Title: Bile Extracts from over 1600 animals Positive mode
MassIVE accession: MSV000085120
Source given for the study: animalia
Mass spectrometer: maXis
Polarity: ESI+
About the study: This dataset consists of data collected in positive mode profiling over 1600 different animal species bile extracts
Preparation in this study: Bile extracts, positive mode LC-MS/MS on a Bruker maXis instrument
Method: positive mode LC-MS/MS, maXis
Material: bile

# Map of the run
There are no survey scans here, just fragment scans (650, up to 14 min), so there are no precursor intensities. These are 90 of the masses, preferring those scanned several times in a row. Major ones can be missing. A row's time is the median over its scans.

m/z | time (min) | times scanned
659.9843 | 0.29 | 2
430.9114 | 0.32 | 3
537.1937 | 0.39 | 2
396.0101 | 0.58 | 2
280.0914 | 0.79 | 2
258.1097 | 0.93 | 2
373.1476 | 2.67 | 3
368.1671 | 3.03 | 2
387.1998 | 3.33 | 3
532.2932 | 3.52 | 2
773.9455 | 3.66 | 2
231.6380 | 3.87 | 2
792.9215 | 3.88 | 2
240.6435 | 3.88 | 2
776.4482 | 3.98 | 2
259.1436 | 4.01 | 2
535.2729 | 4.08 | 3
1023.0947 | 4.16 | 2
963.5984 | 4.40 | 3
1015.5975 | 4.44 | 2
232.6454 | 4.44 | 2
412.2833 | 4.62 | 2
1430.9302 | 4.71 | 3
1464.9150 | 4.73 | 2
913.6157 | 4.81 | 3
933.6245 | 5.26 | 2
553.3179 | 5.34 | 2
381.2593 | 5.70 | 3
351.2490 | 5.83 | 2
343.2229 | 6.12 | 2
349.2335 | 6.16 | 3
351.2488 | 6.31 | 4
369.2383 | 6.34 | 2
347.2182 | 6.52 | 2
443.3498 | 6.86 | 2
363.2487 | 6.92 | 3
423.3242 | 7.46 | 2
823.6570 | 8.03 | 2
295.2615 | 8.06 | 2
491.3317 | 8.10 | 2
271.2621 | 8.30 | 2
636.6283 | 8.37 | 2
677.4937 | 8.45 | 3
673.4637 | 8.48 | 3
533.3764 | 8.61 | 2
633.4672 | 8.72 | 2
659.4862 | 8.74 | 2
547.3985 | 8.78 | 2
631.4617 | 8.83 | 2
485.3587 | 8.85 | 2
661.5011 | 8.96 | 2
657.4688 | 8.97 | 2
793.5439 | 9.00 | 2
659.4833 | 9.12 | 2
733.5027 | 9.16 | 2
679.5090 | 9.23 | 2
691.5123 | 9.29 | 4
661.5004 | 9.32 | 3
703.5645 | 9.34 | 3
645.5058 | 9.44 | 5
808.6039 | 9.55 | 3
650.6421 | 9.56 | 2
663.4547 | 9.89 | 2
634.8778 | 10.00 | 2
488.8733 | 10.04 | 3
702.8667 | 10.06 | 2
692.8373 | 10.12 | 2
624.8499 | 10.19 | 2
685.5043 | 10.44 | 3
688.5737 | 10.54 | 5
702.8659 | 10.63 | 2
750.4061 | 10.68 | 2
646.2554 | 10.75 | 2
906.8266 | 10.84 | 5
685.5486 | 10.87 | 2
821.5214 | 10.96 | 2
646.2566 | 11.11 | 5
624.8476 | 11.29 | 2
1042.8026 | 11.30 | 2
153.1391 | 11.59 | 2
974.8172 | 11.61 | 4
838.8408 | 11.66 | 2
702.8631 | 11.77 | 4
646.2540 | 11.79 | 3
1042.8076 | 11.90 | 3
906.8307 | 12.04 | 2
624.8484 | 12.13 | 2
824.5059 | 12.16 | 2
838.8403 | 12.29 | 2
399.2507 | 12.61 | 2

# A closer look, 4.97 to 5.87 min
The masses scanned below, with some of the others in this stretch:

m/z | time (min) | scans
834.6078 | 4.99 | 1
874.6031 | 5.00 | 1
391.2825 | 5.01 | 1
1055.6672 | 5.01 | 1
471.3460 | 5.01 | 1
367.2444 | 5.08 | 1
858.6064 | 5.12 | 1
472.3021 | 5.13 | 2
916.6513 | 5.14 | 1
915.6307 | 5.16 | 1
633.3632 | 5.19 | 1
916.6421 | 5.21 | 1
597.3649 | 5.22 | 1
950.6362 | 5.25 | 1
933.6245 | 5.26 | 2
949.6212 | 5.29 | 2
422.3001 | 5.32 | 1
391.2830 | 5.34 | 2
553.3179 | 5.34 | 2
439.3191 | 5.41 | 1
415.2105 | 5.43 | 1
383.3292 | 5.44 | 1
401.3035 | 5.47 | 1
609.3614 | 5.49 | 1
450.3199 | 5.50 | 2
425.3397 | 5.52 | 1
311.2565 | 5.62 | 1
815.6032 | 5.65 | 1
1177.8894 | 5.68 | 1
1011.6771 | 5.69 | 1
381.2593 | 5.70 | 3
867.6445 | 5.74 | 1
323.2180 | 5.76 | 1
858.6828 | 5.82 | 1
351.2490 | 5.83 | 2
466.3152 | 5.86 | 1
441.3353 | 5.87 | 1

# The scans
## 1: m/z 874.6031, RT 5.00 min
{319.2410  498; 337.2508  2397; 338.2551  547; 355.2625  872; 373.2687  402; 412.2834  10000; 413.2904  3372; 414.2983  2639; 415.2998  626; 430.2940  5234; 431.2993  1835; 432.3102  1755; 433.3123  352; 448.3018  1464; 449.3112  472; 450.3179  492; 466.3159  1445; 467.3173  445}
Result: Composition C50H84NO11+; not identified further. Another ion of the same compound would help confirm this.
Annotated peaks: 466.3159 C26H44NO6+ | 449.3112 C23H45O8+ | 432.3102 C26H42NO4+ | 430.2940 C26H40NO4+ | 414.2983 C26H40NO3+ | 413.2904 C23H41O6+ | 412.2834 C26H38NO3+ | 355.2625 C24H35O2+ | 337.2508 C24H33O+ | 319.2410 C24H31+

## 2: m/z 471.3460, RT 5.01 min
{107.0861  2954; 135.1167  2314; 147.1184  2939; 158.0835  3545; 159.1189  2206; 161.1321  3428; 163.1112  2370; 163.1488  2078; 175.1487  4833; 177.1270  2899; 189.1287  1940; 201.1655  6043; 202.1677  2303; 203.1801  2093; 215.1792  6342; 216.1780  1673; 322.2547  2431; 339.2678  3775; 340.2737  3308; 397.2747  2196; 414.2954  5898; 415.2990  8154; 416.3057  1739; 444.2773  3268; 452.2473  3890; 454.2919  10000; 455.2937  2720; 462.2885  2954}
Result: Tentative composition C30H47O4+.

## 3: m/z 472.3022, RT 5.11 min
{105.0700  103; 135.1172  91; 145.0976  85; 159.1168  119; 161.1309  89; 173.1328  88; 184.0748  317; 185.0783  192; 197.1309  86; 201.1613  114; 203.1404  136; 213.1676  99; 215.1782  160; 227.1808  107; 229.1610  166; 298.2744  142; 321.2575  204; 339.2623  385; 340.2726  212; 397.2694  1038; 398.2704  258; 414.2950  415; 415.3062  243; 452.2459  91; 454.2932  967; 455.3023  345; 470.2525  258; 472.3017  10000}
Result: Neutral losses: H2O to 454.2932, C2H5NO2 to 397.2694. Small ions: 173.1328 C13H17+, 159.1168 C12H15+, 135.1172 C10H15+, 105.0700 C8H9+. Formula candidates: C26H43NNaO5+ 0.11.

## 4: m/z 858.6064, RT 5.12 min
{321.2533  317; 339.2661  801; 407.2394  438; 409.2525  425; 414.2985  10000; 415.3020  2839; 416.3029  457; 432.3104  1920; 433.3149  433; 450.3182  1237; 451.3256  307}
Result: Tentative composition C50H84NO10+. Another ion of the same compound would help confirm this.
Annotated peaks: 432.3104 C26H42NO4+ | 414.2985 C26H40NO3+ | 409.2525 C30H33O+ | 339.2661 C24H35O+

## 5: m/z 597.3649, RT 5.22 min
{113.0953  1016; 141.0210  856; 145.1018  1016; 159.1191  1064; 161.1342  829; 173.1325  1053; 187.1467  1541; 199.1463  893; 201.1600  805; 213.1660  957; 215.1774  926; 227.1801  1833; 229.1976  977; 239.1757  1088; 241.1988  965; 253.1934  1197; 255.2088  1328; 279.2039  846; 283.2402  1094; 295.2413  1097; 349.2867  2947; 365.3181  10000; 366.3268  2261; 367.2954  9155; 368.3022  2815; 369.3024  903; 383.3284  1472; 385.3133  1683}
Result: C32H53O10+; most likely C32H54O11 as [M+H-H2O]+. No structure assigned. A better scan would help confirm this.
Annotated peaks: 383.3284 C27H43O+ | 365.3181 C27H41+ | 295.2413 C22H31+ | 283.2402 C21H31+ | 255.2088 C19H27+ | 253.1934 C19H25+ | 227.1801 C17H23+ | 215.1774 C16H23+ | 199.1463 C15H19+ | 187.1467 C14H19+ | 173.1325 C13H17+ | 145.1018 C11H13+ | 113.0953 C7H13O+

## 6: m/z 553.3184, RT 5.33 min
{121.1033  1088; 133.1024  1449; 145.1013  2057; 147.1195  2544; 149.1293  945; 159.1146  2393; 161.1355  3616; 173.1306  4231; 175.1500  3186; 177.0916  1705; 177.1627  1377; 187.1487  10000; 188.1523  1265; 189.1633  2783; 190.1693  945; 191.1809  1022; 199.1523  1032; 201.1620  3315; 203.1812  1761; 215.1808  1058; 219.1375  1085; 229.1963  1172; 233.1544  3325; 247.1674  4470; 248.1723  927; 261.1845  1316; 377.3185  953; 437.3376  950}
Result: Tentative composition C30H49O7S+.
Annotated peaks: 377.3185 C28H41+ | 261.1845 C17H25O2+ | 247.1674 C16H23O2+ | 233.1544 C15H21O2+ | 219.1375 C14H19O2+ | 203.1812 C12H27S+ | 201.1620 C15H21+ | 199.1523 C12H23S+ | 189.1633 C14H21+ | 187.1487 C14H19+ | 177.1627 C13H21+ | 177.0916 C11H13O2+ | 175.1500 C10H23S+ | 161.1355 C9H21S+ | 147.1195 C8H19S+ | 145.1013 C11H13+ | 133.1024 C10H13+

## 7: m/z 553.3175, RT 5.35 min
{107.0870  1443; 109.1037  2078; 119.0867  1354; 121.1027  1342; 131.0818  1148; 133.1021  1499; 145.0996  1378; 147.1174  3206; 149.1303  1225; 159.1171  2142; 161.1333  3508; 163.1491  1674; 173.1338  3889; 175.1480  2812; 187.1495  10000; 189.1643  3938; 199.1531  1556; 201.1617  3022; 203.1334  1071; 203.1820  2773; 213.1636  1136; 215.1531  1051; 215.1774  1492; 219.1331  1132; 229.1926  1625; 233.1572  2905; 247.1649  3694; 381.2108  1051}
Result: Tentative composition C30H49O7S+.
Annotated peaks: 381.2108 C21H33O4S+ | 233.1572 C12H25O2S+ | 215.1774 C16H23+ | 213.1636 C16H21+ | 203.1820 C12H27S+ | 201.1617 C15H21+ | 189.1643 C14H21+ | 187.1495 C14H19+ | 175.1480 C13H19+ | 173.1338 C13H17+ | 163.1491 C12H19+ | 161.1333 C12H17+ | 159.1171 C12H15+ | 147.1174 C11H15+ | 145.0996 C11H13+ | 133.1021 C10H13+ | 119.0867 C9H11+

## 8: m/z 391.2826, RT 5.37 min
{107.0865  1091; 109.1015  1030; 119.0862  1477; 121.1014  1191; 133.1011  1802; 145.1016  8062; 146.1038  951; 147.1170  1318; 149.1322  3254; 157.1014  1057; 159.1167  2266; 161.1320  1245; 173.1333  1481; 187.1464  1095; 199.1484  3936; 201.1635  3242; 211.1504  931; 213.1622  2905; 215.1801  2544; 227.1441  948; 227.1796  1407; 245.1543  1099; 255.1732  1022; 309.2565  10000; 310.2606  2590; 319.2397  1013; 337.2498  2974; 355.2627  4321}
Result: [M+H]+ of 12-Ketolithocholic acid (C24H38O4); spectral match. CC(CCC(=O)O)C1CCC2C3CCC4CC(O)CCC4(C)C3CC(=O)C12C.
Annotated peaks: 355.2627 C24H35O2+ loss of 2 H2O | 337.2498 C24H33O+ loss of 3 H2O | 319.2397 C24H31+ | 309.2565 C23H33+ | 245.1543 C16H21O2+ | 227.1796 C17H23+ | 215.1801 C16H23+ | 213.1622 C16H21+ | 201.1635 C15H21+ | 199.1484 C15H19+ | 187.1464 C14H19+ | 173.1333 C13H17+ | 161.1320 C12H17+ | 159.1167 C12H15+ | 157.1014 C12H13+ | 149.1322 C11H17+ | 147.1170 C11H15+ | 145.1016 C11H13+ | 133.1011 C10H13+ | 121.1014 C9H13+ | 119.0862 C9H11+ | 109.1015 C8H13+ | 107.0865 C8H11+

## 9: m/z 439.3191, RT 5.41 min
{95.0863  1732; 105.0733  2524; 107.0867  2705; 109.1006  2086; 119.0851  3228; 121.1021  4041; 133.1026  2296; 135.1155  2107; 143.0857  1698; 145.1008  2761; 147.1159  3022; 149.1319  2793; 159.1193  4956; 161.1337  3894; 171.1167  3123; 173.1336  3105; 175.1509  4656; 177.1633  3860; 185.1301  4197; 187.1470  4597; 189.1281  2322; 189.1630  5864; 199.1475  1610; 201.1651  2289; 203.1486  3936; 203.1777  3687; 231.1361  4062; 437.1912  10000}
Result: Tentative composition C29H43O3+.
Annotated peaks: 231.1361 C15H19O2+ | 203.1777 C15H23+ | 201.1651 C15H21+ | 199.1475 C15H19+ | 189.1630 C14H21+ | 189.1281 C13H17O+ | 187.1470 C14H19+ | 177.1633 C13H21+ | 173.1336 C13H17+ | 171.1167 C13H15+ | 149.1319 C11H17+ | 147.1159 C11H15+ | 145.1008 C11H13+ | 143.0857 C11H11+ | 135.1155 C10H15+ | 121.1021 C9H13+ | 119.0851 C9H11+ | 109.1006 C8H13+ | 107.0867 C8H11+ | 95.0863 C7H11+

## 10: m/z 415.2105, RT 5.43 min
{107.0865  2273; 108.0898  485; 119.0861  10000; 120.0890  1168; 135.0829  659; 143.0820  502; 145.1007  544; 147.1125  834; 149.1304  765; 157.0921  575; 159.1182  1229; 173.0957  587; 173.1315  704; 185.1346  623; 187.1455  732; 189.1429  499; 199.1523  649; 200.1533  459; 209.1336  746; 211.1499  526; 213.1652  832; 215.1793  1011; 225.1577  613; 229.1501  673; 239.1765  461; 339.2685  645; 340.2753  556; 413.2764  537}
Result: Composition C24H31O6+; not identified further.
Annotated peaks: 215.1793 C16H23+ | 213.1652 C16H21+ | 209.1336 C16H17+ | 173.1315 C13H17+ | 173.0957 C12H13O+ | 145.1007 C11H13+ | 119.0861 C9H11+ | 107.0865 C8H11+

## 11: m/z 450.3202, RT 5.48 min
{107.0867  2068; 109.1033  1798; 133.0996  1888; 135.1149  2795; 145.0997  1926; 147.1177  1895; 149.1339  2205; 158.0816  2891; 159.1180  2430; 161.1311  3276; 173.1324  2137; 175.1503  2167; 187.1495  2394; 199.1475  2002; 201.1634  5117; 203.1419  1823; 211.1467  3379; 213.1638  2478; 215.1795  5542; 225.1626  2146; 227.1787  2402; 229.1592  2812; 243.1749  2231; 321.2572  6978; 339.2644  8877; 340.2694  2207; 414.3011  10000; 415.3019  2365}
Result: [M+H]+ of C26H43NO5, probably Glycoursodeoxycholic acid, CC(CCC(=O)NCC(=O)O)C1CCC2C3C(O)CC4CC(O)CCC4(C)C3CCC12C.
Annotated peaks: 414.3011 C26H40NO3+ loss of 2 H2O | 321.2572 C24H33+ | 243.1749 C17H23O+ | 229.1592 C16H21O+ | 227.1787 C17H23+ | 225.1626 C17H21+ | 215.1795 C16H23+ | 213.1638 C16H21+ | 211.1467 C16H19+ | 203.1419 C14H19O+ | 201.1634 C15H21+ | 199.1475 C15H19+ | 173.1324 C13H17+ | 161.1311 C12H17+ | 159.1180 C12H15+ | 158.0816 C7H12NO3+ | 147.1177 C11H15+ | 145.0997 C11H13+ | 107.0867 C8H11+
Structure candidates for C26H43NO5 [M+H]+, most likely first: 82% Glycoursodeoxycholic acid, CC(CCC(=O)NCC(=O)O)C1CCC2C3C(O)CC4CC(O)CCC4(C)C3CCC12C | 3% glycodeoxycholic acid, CC(CCC(=O)NCC(=O)O)C1CCC2C3CCC4CC(O)CCC4(C)C3CC(O)C12C | 15% something else

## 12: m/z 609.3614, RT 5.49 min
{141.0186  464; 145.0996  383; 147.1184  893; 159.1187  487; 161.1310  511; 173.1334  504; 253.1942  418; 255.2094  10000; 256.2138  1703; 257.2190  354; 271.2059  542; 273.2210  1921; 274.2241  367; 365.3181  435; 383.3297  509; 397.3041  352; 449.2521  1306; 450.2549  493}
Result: C33H53O10+; most likely C33H52O10 as [M+H]+. No structure assigned. Class: Steroids and steroid derivatives.
Annotated peaks: 449.2521 C25H37O7+ | 383.3297 C27H43O+ | 365.3181 C27H41+ | 273.2210 C19H29O+ | 271.2059 C19H27O+ | 255.2094 C19H27+ | 253.1942 C19H25+ | 173.1334 C13H17+ | 161.1310 C12H17+ | 141.0186 C6H5O4+

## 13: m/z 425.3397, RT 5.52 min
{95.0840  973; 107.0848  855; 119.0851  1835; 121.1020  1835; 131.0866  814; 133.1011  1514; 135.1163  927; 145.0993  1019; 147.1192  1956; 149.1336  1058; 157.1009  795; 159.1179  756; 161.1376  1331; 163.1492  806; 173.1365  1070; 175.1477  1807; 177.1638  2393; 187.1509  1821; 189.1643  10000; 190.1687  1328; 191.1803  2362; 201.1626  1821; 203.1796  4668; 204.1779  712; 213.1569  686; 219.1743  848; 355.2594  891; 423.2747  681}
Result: Composition C29H45O2+; not identified further. Class: Prenol lipids.
Annotated peaks: 219.1743 C15H23O+ | 203.1796 C15H23+ | 201.1626 C15H21+ | 191.1803 C14H23+ | 189.1643 C14H21+ | 177.1638 C13H21+ | 175.1477 C13H19+ | 163.1492 C12H19+ | 159.1179 C12H15+ | 157.1009 C12H13+ | 149.1336 C11H17+ | 135.1163 C10H15+ | 133.1011 C10H13+ | 131.0866 C10H11+ | 121.1020 C9H13+ | 119.0851 C9H11+ | 107.0848 C8H11+ | 95.0840 C7H11+

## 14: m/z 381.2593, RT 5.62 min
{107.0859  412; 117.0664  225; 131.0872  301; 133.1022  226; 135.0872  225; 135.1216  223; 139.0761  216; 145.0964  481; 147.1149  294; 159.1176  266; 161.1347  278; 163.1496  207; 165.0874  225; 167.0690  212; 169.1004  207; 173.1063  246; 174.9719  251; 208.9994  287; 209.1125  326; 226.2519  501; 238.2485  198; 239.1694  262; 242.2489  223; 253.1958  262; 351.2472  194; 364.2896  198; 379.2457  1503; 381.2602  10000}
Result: Tentative composition C20H38NaO5+. Another ion of the same compound would help confirm this.

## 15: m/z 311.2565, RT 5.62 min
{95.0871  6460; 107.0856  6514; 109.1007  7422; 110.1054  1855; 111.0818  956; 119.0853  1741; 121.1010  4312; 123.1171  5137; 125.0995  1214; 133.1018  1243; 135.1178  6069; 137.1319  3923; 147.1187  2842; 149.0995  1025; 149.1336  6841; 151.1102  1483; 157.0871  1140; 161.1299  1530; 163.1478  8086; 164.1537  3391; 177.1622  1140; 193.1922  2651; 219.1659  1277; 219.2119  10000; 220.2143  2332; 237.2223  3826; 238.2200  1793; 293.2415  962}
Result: Composition C19H35O3+; not identified further.
Annotated peaks: 237.2223 C16H29O+ loss of C3H6O2 | 219.2119 C16H27+ loss of C3H8O3 | 177.1622 C13H21+ | 163.1478 C12H19+ | 157.0871 C8H13O3+ | 151.1102 C10H15O+ | 149.1336 C11H17+ | 137.1319 C10H17+ | 135.1178 C10H15+ | 133.1018 C10H13+ | 123.1171 C9H15+ | 121.1010 C9H13+ | 119.0853 C9H11+ | 109.1007 C8H13+ | 107.0856 C8H11+

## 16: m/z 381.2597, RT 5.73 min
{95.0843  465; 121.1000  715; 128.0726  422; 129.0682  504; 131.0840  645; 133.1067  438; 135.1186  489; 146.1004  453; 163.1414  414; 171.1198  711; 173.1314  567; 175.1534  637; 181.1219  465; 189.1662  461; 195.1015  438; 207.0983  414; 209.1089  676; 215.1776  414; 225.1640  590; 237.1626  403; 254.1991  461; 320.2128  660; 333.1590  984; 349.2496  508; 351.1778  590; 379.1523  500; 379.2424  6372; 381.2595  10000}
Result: Tentative composition C20H38NaO5+. Another ion of the same compound would help confirm this.

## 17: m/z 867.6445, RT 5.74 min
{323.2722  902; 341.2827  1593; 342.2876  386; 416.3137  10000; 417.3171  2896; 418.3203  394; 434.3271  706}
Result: Composition C52H87N2O8+; not identified further.
Annotated peaks: 434.3271 C26H44NO4+ | 416.3137 C26H42NO3+ | 341.2827 C24H37O+ | 323.2722 C24H35+

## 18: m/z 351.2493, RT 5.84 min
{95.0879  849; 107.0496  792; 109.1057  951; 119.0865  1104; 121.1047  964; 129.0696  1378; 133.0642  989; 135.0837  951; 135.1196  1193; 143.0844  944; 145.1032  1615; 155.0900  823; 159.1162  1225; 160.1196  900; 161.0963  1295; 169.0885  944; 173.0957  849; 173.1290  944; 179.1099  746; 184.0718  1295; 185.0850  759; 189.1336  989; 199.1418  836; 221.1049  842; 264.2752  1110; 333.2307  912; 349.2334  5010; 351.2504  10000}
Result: Small ions: 129.0696 C10H9+, 119.0865 C9H11+.

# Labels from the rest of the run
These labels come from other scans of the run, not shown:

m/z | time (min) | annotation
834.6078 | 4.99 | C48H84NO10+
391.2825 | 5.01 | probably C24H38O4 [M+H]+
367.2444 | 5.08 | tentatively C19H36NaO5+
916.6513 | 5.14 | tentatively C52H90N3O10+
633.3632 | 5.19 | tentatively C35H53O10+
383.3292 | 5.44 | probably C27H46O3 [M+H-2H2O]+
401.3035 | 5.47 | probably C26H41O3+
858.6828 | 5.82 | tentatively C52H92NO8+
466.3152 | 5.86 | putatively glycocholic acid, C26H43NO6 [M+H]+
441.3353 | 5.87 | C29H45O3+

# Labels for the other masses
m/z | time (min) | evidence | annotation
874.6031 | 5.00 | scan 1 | probably C50H84NO11+
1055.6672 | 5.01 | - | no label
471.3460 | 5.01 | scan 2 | tentatively C30H47O4+
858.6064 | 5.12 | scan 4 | tentatively C50H84NO10+
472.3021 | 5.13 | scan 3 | no label
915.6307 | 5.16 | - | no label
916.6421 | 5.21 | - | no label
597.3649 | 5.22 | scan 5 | probably C32H54O11 [M+H-H2O]+
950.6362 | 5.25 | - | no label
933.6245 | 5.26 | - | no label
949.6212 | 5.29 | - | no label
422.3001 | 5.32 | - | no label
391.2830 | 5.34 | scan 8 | putatively 12-Ketolithocholic acid, C24H38O4 [M+H]+
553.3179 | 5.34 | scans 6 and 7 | tentatively C30H49O7S+
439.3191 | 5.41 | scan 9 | tentatively C29H43O3+
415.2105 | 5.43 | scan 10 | C24H31O6+
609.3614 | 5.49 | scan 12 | probably C33H52O10 [M+H]+
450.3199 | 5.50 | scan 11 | likely Glycoursodeoxycholic acid, C26H43NO5 [M+H]+
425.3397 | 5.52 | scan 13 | C29H45O2+
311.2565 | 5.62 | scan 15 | C19H35O3+
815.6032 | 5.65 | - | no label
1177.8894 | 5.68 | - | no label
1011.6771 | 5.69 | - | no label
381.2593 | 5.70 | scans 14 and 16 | tentatively C20H38NaO5+
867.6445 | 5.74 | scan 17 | C52H87N2O8+
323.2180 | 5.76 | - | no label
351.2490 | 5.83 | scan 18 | no label